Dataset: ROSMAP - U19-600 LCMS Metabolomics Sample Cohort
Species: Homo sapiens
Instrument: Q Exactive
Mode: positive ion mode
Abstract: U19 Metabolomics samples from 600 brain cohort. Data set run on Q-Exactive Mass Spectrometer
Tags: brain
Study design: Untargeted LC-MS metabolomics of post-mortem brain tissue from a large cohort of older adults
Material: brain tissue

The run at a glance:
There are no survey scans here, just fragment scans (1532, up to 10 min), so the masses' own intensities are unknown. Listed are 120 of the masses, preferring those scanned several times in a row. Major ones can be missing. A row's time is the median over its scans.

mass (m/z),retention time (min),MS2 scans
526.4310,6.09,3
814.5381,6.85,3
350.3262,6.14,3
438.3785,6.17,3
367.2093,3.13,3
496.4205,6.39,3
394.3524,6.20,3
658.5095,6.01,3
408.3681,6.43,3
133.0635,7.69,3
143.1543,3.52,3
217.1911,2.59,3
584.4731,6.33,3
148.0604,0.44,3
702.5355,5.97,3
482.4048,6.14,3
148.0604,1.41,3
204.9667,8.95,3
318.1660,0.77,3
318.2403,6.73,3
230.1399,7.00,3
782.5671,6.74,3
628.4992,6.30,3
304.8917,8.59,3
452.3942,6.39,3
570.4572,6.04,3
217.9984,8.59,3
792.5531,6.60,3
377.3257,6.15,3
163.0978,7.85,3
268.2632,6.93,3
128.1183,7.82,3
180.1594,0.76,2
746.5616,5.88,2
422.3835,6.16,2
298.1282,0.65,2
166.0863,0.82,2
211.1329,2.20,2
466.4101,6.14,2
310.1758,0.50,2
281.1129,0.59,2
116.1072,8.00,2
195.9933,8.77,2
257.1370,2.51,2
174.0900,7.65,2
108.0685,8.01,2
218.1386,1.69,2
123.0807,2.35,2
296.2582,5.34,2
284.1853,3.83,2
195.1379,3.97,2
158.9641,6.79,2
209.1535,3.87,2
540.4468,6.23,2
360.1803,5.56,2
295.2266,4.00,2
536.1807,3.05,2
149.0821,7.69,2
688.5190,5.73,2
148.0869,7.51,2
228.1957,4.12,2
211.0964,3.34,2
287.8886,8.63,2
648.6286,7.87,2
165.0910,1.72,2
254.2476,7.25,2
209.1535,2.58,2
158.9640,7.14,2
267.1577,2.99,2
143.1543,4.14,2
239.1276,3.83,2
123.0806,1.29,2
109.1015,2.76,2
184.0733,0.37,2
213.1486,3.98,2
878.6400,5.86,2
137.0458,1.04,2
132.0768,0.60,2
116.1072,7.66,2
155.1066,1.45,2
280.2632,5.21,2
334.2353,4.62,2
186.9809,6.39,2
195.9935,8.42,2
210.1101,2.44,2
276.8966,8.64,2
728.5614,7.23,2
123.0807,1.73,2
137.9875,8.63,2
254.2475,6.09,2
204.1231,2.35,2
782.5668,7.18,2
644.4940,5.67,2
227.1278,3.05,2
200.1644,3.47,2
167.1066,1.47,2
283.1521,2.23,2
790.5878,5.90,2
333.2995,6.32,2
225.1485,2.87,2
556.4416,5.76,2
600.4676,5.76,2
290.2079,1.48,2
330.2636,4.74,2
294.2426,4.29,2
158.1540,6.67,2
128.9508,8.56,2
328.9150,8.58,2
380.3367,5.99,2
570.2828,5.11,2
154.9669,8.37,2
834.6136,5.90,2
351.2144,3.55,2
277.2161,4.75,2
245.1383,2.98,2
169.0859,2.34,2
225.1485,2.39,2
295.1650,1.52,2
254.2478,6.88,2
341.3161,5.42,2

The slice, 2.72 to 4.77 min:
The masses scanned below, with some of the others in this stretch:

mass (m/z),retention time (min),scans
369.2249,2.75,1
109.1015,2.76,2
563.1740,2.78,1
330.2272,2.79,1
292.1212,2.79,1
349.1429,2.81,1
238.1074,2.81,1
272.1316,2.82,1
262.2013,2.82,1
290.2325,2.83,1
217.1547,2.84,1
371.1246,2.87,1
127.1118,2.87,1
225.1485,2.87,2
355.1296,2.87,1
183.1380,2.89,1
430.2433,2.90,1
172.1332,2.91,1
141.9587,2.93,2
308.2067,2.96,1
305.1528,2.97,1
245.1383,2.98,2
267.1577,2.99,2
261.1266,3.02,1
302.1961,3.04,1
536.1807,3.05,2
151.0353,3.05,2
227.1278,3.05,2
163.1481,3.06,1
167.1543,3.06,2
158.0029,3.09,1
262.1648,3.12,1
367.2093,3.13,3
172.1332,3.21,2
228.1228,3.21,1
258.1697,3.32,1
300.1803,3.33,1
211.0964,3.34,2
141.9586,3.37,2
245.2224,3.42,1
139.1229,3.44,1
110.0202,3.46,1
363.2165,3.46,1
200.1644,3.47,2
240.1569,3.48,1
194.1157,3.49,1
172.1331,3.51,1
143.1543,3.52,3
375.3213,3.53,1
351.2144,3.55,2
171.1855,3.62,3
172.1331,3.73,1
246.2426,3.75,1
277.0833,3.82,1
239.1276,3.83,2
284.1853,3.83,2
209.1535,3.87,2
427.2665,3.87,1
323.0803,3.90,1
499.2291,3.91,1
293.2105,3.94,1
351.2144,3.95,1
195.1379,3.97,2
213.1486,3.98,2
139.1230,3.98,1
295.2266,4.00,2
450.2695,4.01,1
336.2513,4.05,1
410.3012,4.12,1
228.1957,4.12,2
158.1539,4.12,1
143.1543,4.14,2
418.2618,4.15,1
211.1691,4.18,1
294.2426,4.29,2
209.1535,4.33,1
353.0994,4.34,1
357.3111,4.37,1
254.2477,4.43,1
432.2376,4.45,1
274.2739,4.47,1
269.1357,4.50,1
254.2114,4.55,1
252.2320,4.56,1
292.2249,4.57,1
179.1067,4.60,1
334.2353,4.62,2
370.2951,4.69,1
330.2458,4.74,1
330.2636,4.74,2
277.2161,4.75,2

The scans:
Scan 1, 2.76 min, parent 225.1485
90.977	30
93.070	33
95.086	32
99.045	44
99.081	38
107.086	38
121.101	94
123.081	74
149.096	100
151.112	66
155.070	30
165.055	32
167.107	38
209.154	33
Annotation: Composition C13H21O3+; not identified further. Estimated probability 1.00.
Peak formulas, by exact mass: 93.070: C7H9+; 95.086: C7H11+; 99.045: C5H7O2+; 99.081: C6H11O+; 107.086: C8H11+; 121.101: C9H13+; 123.081: C8H11O+; 149.096: C10H13O+ loss of C3H8O2; 151.112: C10H15O+ loss of C3H6O2; 155.070: C8H11O3+ loss of C5H10; 167.107: C10H15O2+ loss of C3H6O

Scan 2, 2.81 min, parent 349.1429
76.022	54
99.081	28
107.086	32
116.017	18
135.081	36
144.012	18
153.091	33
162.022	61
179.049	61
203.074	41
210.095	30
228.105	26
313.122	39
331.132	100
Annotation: C14H25N2O6S+; most likely C14H24N2O6S as [M+H]+. No structure assigned. Estimated probability 0.90. Likely class: Carboxylic acids and derivatives.
Peak formulas, by exact mass: 76.022: C2H6NS+; 99.081: C6H11O+; 107.086: C8H11+; 116.017: C4H6NOS+; 135.081: C9H11O+; 144.012: C5H6NO2S+; 153.091: C9H13O2+; 162.022: C5H8NO3S+; 203.074: C9H15O3S+; 210.095: C11H16NOS+; 228.105: C11H18NO2S+; 313.122: C14H21N2O4S+ loss of 2 H2O; 331.132: C14H23N2O5S+ loss of H2O
Possible structures for C14H24N2O6S [M+H]+ (probability): 10% CCCCCC(=O)C(CC(=O)O)SCC(N)C(=O)NCC(=O)O (in silico); 90% other

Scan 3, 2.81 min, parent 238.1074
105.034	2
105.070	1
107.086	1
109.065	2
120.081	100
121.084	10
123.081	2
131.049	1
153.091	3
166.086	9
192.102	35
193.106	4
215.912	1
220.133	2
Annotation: [M+H]+ of C12H15NO4; best candidate, uncertain: N-lactoyl-phenylalanine, CC(O)C(=O)NC(Cc1ccccc1)C(=O)O. Estimated probability 0.59. Likely class: Carboxylic acids and derivatives.
Peak formulas, by exact mass: 120.081: C8H10N+; 166.086: C9H12NO2+ loss of C3H4O2; 192.102: C11H14NO2+ loss of CH2O2
Possible structures for C12H15NO4 [M+H]+ (probability): 59% N-lactoyl-phenylalanine, CC(O)C(=O)NC(Cc1ccccc1)C(=O)O; 7% 3-hydroxypropionyl phenylalanine, O=C(CCO)NC(Cc1ccccc1)C(=O)O; 34% other

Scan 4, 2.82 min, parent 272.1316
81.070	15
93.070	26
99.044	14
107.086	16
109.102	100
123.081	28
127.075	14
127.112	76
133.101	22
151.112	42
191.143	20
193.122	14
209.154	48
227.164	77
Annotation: Ion formula probably C13H22NO3S+. Another ion of the same compound would help confirm this. Estimated probability 0.89.
Peak formulas, by exact mass: 81.070: C6H9+; 93.070: C7H9+; 99.044: C5H7O2+; 107.086: C8H11+; 109.102: C8H13+; 123.081: C8H11O+; 127.075: C7H11O2+; 127.112: C8H15O+; 133.101: C10H13+; 151.112: C10H15O+; 191.143: C13H19O+ loss of H3NO2S; 193.122: C12H17O2+ loss of CH5NOS; 209.154: C13H21O2+ loss of HNOS

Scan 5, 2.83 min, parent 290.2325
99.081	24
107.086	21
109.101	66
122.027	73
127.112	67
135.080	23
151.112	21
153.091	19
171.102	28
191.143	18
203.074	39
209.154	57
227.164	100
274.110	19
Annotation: C15H32NO4+; most likely C15H28O4 as [M+NH4]+. No structure assigned. Estimated probability 0.83.
Peak formulas, by exact mass: 99.081: C6H11O+; 107.086: C8H11+; 109.101: C8H13+; 127.112: C8H15O+; 135.080: C9H11O+; 151.112: C10H15O+; 153.091: C9H13O2+; 191.143: C13H19O+; 209.154: C13H21O2+; 227.164: C13H23O3+

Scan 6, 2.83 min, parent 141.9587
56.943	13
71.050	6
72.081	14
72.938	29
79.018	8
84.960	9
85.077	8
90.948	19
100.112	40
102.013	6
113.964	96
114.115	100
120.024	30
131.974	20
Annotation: Reads as inorganic or metal-containing ion. Estimated probability 0.80.

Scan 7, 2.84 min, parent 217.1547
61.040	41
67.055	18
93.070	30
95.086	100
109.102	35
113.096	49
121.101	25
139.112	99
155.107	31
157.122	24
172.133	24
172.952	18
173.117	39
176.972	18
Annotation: C10H21N2O3+; most likely C10H20N2O3 as [M+H]+. No structure assigned. This scan alone may not settle the call. Estimated probability 0.74.
Peak formulas, by exact mass: 67.055: C5H7+; 93.070: C7H9+; 95.086: C7H11+; 109.102: C8H13+; 113.096: C7H13O+; 121.101: C9H13+; 139.112: C9H15O+ loss of CH6N2O2; 155.107: C9H15O2+ loss of CH6N2O; 157.122: C9H17O2+ loss of CH4N2O; 172.133: C9H18NO2+ loss of CH3NO; 173.117: C9H17O3+ loss of CH4N2

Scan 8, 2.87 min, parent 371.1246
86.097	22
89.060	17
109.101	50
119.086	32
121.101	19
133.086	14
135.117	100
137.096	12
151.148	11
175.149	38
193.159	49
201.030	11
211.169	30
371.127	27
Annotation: Appears at about the same time as scan 2, and the two masses fit one molecule, C14H24N2O6S, as [M+H]+ there and [M+Na]+ here. The ion is then C14H24N2NaO6S+.
Peak formulas, by exact mass: 86.097: C5H12N+; 89.060: C4H9O2+; 109.101: C8H13+; 119.086: C9H11+; 121.101: C9H13+; 133.086: C6H13O3+; 135.117: C10H15+; 137.096: C9H13O+; 151.148: C11H19+; 175.149: C13H19+; 193.159: C13H21O+; 211.169: C13H23O2+; 371.127: C14H24N2NaO6S+ precursor

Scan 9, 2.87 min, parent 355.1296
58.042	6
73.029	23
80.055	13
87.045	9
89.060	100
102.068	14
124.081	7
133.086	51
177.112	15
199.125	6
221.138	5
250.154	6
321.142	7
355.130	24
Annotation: C14H24N2NaO5S+; most likely C14H24N2O5S as [M+Na]+. No structure assigned. Estimated probability 0.84. Likely class: Carboxylic acids and derivatives. Another ion of the same compound would help confirm this.
Peak formulas, by exact mass: 73.029: C3H5O2+; 87.045: C4H7O2+; 89.060: C4H9O2+; 133.086: C6H13O3+; 177.112: C8H17O4+; 199.125: C8H20N2NaS+; 221.138: C10H21O5+; 321.142: C14H22N2NaO5+ loss of H2S; 355.130: C14H24N2NaO5S+ precursor

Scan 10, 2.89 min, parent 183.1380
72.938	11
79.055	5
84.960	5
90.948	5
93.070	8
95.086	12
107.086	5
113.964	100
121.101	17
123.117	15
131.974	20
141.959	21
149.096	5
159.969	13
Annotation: C11H19O2+; most likely C11H18O2 as [M+H]+. No structure assigned. Some main peaks are unassigned, so the spectrum may be mixed.

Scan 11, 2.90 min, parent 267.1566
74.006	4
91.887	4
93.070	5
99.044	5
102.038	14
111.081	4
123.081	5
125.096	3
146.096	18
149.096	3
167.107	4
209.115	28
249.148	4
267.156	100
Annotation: Ion formula probably C13H24NaO4+. This spectrum alone may not be enough to confirm it. Estimated probability 0.66.
Peak formulas, by exact mass: 93.070: C7H9+; 99.044: C5H7O2+; 111.081: C7H11O+; 123.081: C8H11O+; 125.096: C8H13O+; 149.096: C10H13O+; 167.107: C10H15O2+; 209.115: C10H18NaO3+ loss of C3H6O; 267.156: C13H24NaO4+ precursor

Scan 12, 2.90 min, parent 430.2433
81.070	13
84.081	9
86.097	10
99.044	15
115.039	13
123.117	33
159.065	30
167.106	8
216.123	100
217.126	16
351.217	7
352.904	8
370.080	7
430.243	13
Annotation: [M+H]+ of C21H35NO8, probably COC(=O)CCC(=O)OCCN1C(C)(C)CC(OC(=O)CCC(=O)OC)CC1(C)C. Estimated probability 0.76.
Peak formulas, by exact mass: 81.070: C6H9+; 84.081: C5H10N+ tetrahydropyridinium (piperidine type); 86.097: C5H12N+; 99.044: C5H7O2+; 115.039: C5H7O3+; 123.117: C9H15+; 159.065: C7H11O4+; 167.106: C10H15O2+; 216.123: C10H18NO4+; 351.217: C20H31O5+ loss of CH5NO3; 430.243: C21H36NO8+ precursor
Possible structures for C21H35NO8 [M+H]+ (probability): 76% COC(=O)CCC(=O)OCCN1C(C)(C)CC(OC(=O)CCC(=O)OC)CC1(C)C; 24% other

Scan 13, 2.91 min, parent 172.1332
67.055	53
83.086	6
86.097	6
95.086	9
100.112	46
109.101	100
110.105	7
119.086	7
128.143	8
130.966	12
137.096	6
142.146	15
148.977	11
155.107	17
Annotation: Composition C9H18NO2+; not identified further. Estimated probability 1.00.
Peak formulas, by exact mass: 67.055: C5H7+; 83.086: C6H11+ loss of C3H7NO2; 95.086: C7H11+ loss of C2H7NO2; 109.101: C8H13+ loss of CH5NO2; 119.086: C9H11+ loss of 2 H2O + NH3; 137.096: C9H13O+ loss of H2O + NH3; 155.107: C9H15O2+ loss of NH3

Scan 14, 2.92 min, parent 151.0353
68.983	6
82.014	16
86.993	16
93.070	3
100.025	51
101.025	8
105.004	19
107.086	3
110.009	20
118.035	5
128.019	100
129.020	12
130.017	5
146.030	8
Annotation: Likely magnesium adduct ion: MgC5H7N2O2+. Estimated probability 0.79.

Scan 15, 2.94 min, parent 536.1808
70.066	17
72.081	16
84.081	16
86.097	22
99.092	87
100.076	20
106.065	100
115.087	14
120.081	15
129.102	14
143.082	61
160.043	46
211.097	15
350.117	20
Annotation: [M+H]+ of C23H29N5O8S; a weak lead is CCN(CCNC(=O)NC(C(=O)NC1C(=O)N2C1SC(C)(C)C2C(=O)O)c1ccccc1)C(=O)C(=O)O or something close to it. Estimated probability 0.50.
Peak formulas, by exact mass: 70.066: C4H8N+; 72.081: C4H10N+; 84.081: C5H10N+; 86.097: C5H12N+; 99.092: C5H11N2+; 100.076: C5H10NO+; 106.065: C7H8N+; 115.087: C5H11N2O+; 120.081: C8H10N+; 129.102: C6H13N2O+; 143.082: C6H11N2O2+; 160.043: C6H10NO2S+; 211.097: C11H15O4+; 350.117: C16H20N3O4S+

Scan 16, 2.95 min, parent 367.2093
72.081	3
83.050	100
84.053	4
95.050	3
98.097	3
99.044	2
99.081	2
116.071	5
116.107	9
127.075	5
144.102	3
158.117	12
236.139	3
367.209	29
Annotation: [M+Na]+ of C18H32O6; a weak lead is delta14-9-PhytoF, CCC(O)C=CC(O)C1CC(O)C(CCCCCCCC(=O)O)O1 or something close to it. This scan alone may not settle the call. Estimated probability 0.54.
Peak formulas, by exact mass: 83.050: C5H7O+; 127.075: C7H11O2+; 367.209: C18H32NaO6+ precursor
Possible structures for C18H32O6 [M+Na]+ (probability): 13% delta14-9-PhytoF, CCC(O)C=CC(O)C1CC(O)C(CCCCCCCC(=O)O)O1; 6% delta10-13-PhytoF, CCC1OC(C(O)C=CC(O)CCCCCCCC(=O)O)CC1O; 6% delta14-10-PhytoF, CCC(O)C=CC1OC(C(O)CCCCCCCC(=O)O)CC1O; 5% FA 18:2+4O, CCC(O)C1CC(O)C(C=CC(O)CCCCCCCC(=O)O)O1; 4% CCC(O)C1CC(O)C(CC=CCC(O)CCCCCC(=O)O)O1; 66% other

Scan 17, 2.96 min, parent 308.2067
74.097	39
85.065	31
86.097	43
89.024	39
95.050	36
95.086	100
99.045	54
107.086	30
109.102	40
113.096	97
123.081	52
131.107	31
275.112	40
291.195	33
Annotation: Ion formula probably C14H30NO6+. Estimated probability 0.77.
Peak formulas, by exact mass: 74.097: C4H12N+; 85.065: C5H9O+; 86.097: C5H12N+; 89.024: C3H5O3+; 95.050: C6H7O+; 95.086: C7H11+; 99.045: C5H7O2+; 107.086: C8H11+; 109.102: C8H13+; 113.096: C7H13O+; 123.081: C8H11O+; 131.107: C7H15O2+

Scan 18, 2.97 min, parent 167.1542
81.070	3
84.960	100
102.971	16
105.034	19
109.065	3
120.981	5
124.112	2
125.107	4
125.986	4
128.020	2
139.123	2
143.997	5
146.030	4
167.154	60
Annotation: Ion formula probably C10H19N2+. This spectrum alone may not be enough to confirm it. Some main peaks are unassigned, so the spectrum may be mixed.

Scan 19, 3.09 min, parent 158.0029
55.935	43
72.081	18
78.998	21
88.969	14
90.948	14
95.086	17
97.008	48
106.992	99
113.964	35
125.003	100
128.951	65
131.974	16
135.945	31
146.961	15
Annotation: Likely iron adduct ion: FeC5H10O2+. This scan alone may not settle the call. Estimated probability 0.95.

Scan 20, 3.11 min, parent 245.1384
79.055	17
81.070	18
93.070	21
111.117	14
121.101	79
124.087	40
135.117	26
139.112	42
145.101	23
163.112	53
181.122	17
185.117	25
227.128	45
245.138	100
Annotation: Composition C12H21O5+; not identified further. Estimated probability 1.00.
Peak formulas, by exact mass: 79.055: C6H7+; 81.070: C6H9+; 93.070: C7H9+; 111.117: C8H15+; 121.101: C9H13+; 135.117: C10H15+; 139.112: C9H15O+; 145.101: C11H13+; 163.112: C11H15O+; 181.122: C11H17O2+ loss of CH2O2 + H2O; 185.117: C10H17O3+ loss of C2H4O2; 227.128: C12H19O4+ loss of H2O; 245.138: C12H21O5+ precursor

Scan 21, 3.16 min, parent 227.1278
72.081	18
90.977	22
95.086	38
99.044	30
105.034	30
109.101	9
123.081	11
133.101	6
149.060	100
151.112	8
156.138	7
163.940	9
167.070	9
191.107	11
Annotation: Composition C12H19O4+; not identified further. Estimated probability 1.00.
Peak formulas, by exact mass: 95.086: C7H11+; 99.044: C5H7O2+; 105.034: C7H5O+; 109.101: C8H13+; 123.081: C8H11O+; 133.101: C10H13+ loss of C2H6O4; 149.060: C9H9O2+; 151.112: C10H15O+ loss of C2H4O3; 167.070: C9H11O3+ loss of C3H8O; 191.107: C12H15O2+ loss of 2 H2O

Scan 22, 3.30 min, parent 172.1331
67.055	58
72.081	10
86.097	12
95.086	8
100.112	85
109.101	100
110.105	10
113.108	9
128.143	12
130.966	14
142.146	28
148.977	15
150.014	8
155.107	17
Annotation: Composition C9H18NO2+; not identified further. Estimated probability 1.00.
Peak formulas, by exact mass: 67.055: C5H7+; 95.086: C7H11+ loss of C2H7NO2; 109.101: C8H13+ loss of CH5NO2; 155.107: C9H15O2+ loss of NH3

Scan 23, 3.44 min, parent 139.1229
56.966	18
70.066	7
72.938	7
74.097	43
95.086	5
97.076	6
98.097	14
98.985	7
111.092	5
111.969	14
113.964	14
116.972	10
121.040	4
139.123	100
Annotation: Ion formula probably C8H15N2+. This spectrum alone may not be enough to confirm it. Estimated probability 0.78.
Peak formulas, by exact mass: 70.066: C4H8N+ loss of C4H7N; 74.097: C4H12N+ loss of C4H3N; 95.086: C7H11+ loss of CH4N2; 97.076: C5H9N2+ loss of C3H6; 98.097: C6H12N+ loss of C2H3N; 111.092: C6H11N2+ loss of C2H4; 139.123: C8H15N2+ precursor

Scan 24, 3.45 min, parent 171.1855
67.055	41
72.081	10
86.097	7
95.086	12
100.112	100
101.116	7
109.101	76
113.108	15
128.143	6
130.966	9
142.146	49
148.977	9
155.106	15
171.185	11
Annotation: C10H23N2+; most likely C10H22N2 as [M+H]+. No structure assigned. Estimated probability 0.85.
Peak formulas, by exact mass: 67.055: C5H7+; 72.081: C4H10N+ loss of C6H13N; 86.097: C5H12N+ loss of C5H11N; 100.112: C6H14N+ loss of C4H9N; 113.108: C6H13N2+ loss of C4H10; 128.143: C8H18N+ loss of C2H5N; 171.185: C10H23N2+ precursor

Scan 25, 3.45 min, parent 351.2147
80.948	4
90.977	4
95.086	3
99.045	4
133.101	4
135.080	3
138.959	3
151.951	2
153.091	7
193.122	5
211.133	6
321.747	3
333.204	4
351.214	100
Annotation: C18H32NaO5+; most likely C18H32O5 as [M+Na]+. No structure assigned. Another ion of the same compound would help confirm this. Estimated probability 0.72.
Peak formulas, by exact mass: 95.086: C7H11+; 99.045: C5H7O2+; 133.101: C10H13+; 135.080: C9H11O+; 153.091: C9H13O2+; 193.122: C12H17O2+; 211.133: C12H19O3+; 333.204: C18H30NaO4+ loss of H2O; 351.214: C18H32NaO5+ precursor

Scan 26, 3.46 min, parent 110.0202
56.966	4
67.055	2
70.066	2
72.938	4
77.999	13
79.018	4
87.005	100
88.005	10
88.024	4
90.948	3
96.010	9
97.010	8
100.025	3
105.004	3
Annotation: Reads as inorganic or metal-containing ion. This scan alone may not settle the call. Estimated probability 0.89.

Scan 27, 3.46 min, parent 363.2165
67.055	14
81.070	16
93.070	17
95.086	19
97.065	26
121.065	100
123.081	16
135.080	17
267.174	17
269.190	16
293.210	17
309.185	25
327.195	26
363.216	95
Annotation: Likely Hydrocortisone, CC12CCC(=O)C=C1CCC1C2C(O)CC2(C)C1CCC2(O)C(=O)CO or a close isomer (C21H30O5, [M+H]+). Estimated probability 0.75. Likely class: Steroids and steroid derivatives.
Peak formulas, by exact mass: 67.055: C5H7+; 81.070: C6H9+; 93.070: C7H9+; 95.086: C7H11+; 97.065: C6H9O+; 121.065: C8H9O+; 123.081: C8H11O+; 135.080: C9H11O+; 267.174: C19H23O+; 269.190: C19H25O+ loss of C2H6O4; 309.185: C21H25O2+ loss of 3 H2O; 327.195: C21H27O3+ loss of 2 H2O; 363.216: C21H31O5+ precursor
Possible structures for C21H30O5 [M+H]+ (probability): 11% Hydrocortisone, CC12CCC(=O)C=C1CCC1C2C(O)CC2(C)C1CCC2(O)C(=O)CO; 6% CC12CCC(=O)C=C1CCC1(O)C2CCC2(C)C1CCC2(O)C(=O)CO; 5% 18-hydroxycorticosterone, CC12CCC(=O)C=C1CCC1C2C(O)CC2(CO)C(C(=O)CO)CCC12; 4% CC12CCC(=O)C=C1CCC1C2CCC2(C)C(O)(C(=O)CO)CCC12O; 74% other

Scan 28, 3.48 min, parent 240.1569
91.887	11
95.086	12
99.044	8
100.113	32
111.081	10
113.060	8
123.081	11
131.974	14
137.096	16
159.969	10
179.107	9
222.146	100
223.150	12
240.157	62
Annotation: Precursor loses H2O to 222.146. Small ions: 100.113 C6H14N+. Formula candidates: C11H23NNaO3+ 0.28.

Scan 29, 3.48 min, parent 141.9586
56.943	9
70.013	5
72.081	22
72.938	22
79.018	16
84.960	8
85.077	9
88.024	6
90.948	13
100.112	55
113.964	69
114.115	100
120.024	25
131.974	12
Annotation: Likely iron adduct ion: FeC3H4NO2+. Estimated probability 0.97.

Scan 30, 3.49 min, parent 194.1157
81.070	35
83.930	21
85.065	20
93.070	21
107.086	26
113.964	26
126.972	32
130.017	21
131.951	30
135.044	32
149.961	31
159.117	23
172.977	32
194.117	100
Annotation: Reads as inorganic or metal-containing ion. This scan alone may not settle the call. Estimated probability 0.78.

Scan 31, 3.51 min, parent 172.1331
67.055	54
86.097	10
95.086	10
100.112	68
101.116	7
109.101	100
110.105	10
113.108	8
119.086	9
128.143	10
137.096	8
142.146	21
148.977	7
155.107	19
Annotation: Composition C9H18NO2+; not identified further. Estimated probability 1.00.
Peak formulas, by exact mass: 67.055: C5H7+; 95.086: C7H11+ loss of C2H7NO2; 109.101: C8H13+ loss of CH5NO2; 119.086: C9H11+ loss of 2 H2O + NH3; 137.096: C9H13O+ loss of H2O + NH3; 155.107: C9H15O2+ loss of NH3

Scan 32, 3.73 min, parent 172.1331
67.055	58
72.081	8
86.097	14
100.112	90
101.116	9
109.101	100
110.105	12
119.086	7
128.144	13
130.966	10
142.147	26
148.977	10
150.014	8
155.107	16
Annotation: Composition C9H18NO2+; not identified further. Estimated probability 1.00.
Peak formulas, by exact mass: 67.055: C5H7+; 109.101: C8H13+ loss of CH5NO2; 119.086: C9H11+ loss of 2 H2O + NH3; 155.107: C9H15O2+ loss of NH3

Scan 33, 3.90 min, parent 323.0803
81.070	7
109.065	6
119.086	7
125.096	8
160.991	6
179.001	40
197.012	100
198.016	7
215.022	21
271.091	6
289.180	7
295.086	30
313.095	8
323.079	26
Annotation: Reads as metal adduct ion. Estimated probability 0.71.

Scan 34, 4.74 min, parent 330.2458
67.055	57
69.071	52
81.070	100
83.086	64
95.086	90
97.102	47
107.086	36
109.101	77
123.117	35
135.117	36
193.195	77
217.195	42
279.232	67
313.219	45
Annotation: Formula candidates: C18H36NO2S+ 0.89. If right, neutral C18H35NO2S, [M+H]+. If C18H36NO2S+: fragment formulas: 279.232 C18H31O2+, 217.195 C16H25+, 193.195 C14H25+, 135.117 C10H15+, 123.117 C9H15+, 109.101 C8H13+, 107.086 C8H11+, 97.102 C7H13+, 95.086 C7H11+, 83.086 C6H11+, 81.070 C6H9+, 69.071 C5H9+, 67.055 C5H7+.

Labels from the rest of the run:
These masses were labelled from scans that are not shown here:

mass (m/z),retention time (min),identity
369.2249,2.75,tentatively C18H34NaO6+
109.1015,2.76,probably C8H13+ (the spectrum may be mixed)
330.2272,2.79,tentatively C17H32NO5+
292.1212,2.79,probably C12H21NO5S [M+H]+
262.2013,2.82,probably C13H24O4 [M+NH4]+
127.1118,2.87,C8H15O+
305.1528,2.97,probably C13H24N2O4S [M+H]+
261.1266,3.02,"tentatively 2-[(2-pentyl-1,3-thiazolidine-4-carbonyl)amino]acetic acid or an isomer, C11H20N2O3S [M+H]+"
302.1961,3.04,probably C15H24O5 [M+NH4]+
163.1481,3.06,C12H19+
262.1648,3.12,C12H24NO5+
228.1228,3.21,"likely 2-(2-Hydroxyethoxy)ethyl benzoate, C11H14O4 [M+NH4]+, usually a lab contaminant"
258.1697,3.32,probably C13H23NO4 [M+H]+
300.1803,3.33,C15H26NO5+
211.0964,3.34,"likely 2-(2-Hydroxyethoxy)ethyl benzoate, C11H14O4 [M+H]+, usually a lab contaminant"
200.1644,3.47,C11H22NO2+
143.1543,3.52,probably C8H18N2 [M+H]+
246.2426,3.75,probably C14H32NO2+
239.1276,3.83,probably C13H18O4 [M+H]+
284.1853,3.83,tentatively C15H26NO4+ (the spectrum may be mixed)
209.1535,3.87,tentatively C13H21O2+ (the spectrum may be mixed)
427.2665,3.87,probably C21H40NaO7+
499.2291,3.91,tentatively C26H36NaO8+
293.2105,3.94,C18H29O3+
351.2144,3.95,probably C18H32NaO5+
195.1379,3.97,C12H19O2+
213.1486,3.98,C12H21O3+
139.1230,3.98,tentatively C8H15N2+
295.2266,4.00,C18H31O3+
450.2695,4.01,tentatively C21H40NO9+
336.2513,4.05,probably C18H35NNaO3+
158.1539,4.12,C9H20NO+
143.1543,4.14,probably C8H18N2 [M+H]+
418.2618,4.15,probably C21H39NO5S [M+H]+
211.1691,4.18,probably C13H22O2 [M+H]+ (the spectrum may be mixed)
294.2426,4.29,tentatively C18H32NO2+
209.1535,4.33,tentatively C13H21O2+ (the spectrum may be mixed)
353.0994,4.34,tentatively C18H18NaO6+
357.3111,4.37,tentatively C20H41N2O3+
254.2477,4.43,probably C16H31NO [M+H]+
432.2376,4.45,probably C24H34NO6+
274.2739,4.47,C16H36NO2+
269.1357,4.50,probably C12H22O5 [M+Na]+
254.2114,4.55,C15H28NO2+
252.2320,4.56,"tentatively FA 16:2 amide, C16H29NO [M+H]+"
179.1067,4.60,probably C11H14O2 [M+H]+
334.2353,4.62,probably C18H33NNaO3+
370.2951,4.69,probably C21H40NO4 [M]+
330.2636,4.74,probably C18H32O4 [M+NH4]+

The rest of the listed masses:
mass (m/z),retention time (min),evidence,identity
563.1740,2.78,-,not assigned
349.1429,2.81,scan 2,probably C14H24N2O6S [M+H]+
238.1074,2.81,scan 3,"tentatively N-lactoyl-phenylalanine, C12H15NO4 [M+H]+"
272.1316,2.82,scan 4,tentatively C13H22NO3S+
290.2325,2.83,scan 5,probably C15H28O4 [M+NH4]+
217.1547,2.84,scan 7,probably C10H20N2O3 [M+H]+
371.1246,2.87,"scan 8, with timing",probably [M+Na]+ of the molecule that gives 349.1429 (C14H24N2O6S)
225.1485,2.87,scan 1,C13H21O3+
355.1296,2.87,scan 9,probably C14H24N2O5S [M+Na]+
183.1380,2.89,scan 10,probably C11H18O2 [M+H]+ (the spectrum may be mixed)
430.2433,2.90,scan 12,"likely COC(=O)CCC(=O)OCCN1C(C)(C)CC(OC(=O)CCC(=O)OC)CC1(C)C, C21H35NO8 [M+H]+, usually a lab contaminant"
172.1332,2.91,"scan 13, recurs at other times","C9H18NO2+ (perhaps background, or a peak's tail)"
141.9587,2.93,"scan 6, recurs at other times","probably an inorganic or metal-containing ion (perhaps background, or a peak's tail)"
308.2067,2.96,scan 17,tentatively C14H30NO6+
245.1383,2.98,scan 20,C12H21O5+
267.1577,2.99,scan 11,tentatively C13H24NaO4+
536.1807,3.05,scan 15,"tentatively CCN(CCNC(=O)NC(C(=O)NC1C(=O)N2C1SC(C)(C)C2C(=O)O)c1ccccc1)C(=O)C(=O)O or an isomer, C23H29N5O8S [M+H]+"
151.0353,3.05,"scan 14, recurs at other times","probably a magnesium adduct ion (perhaps background, or a peak's tail)"
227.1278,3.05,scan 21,C12H19O4+
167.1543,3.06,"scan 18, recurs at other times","tentatively C10H19N2+ (the spectrum may be mixed) (perhaps background, or a peak's tail)"
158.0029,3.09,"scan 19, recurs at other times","probably an iron adduct ion (perhaps background, or a peak's tail)"
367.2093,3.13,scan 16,"tentatively delta14-9-PhytoF or an isomer, C18H32O6 [M+Na]+"
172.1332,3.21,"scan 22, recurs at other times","C9H18NO2+ (perhaps background, or a peak's tail)"
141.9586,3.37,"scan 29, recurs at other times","probably an iron adduct ion (perhaps background, or a peak's tail)"
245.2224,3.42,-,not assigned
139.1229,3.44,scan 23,tentatively C8H15N2+
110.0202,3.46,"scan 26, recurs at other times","probably an inorganic or metal-containing ion (perhaps background, or a peak's tail)"
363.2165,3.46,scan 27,"likely Hydrocortisone or an isomer, C21H30O5 [M+H]+"
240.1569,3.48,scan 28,not assigned
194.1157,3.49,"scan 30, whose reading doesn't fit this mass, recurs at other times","not assigned (perhaps background, or a peak's tail)"
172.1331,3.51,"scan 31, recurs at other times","C9H18NO2+ (perhaps background, or a peak's tail)"
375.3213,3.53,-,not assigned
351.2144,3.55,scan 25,probably C18H32O5 [M+Na]+
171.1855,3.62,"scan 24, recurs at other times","probably C10H22N2 [M+H]+ (perhaps background, or a peak's tail)"
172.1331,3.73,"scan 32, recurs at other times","C9H18NO2+ (perhaps background, or a peak's tail)"
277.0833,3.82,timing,probably [M+K]+ of the molecule that gives 239.1276 (C13H18O4)
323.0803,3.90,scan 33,probably a metal adduct ion
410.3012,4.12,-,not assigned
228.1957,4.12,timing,probably [M+NH4]+ of the molecule that gives 211.1691 (C13H22O2)
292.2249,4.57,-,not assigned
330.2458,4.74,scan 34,not assigned
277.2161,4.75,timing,probably [M+H-2H2O]+ of the molecule that gives 330.2636 (C18H32O4)

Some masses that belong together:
- At 2.81 min, 2 masses probably come from one molecule, C14H24N2O6S: 349.1429 [M+H]+ and 371.1246 [M+Na]+.
- At 3.83 min, 2 masses probably come from one molecule, C13H18O4: 239.1276 [M+H]+ and 277.0833 [M+K]+.
- At 4.18 min, 2 masses probably come from one molecule, C13H22O2: 211.1691 [M+H]+ and 228.1957 [M+NH4]+.
- At 4.74 min, 2 masses probably come from one molecule, C18H32O4: 330.2636 [M+NH4]+ and 277.2161 [M+H-2H2O]+.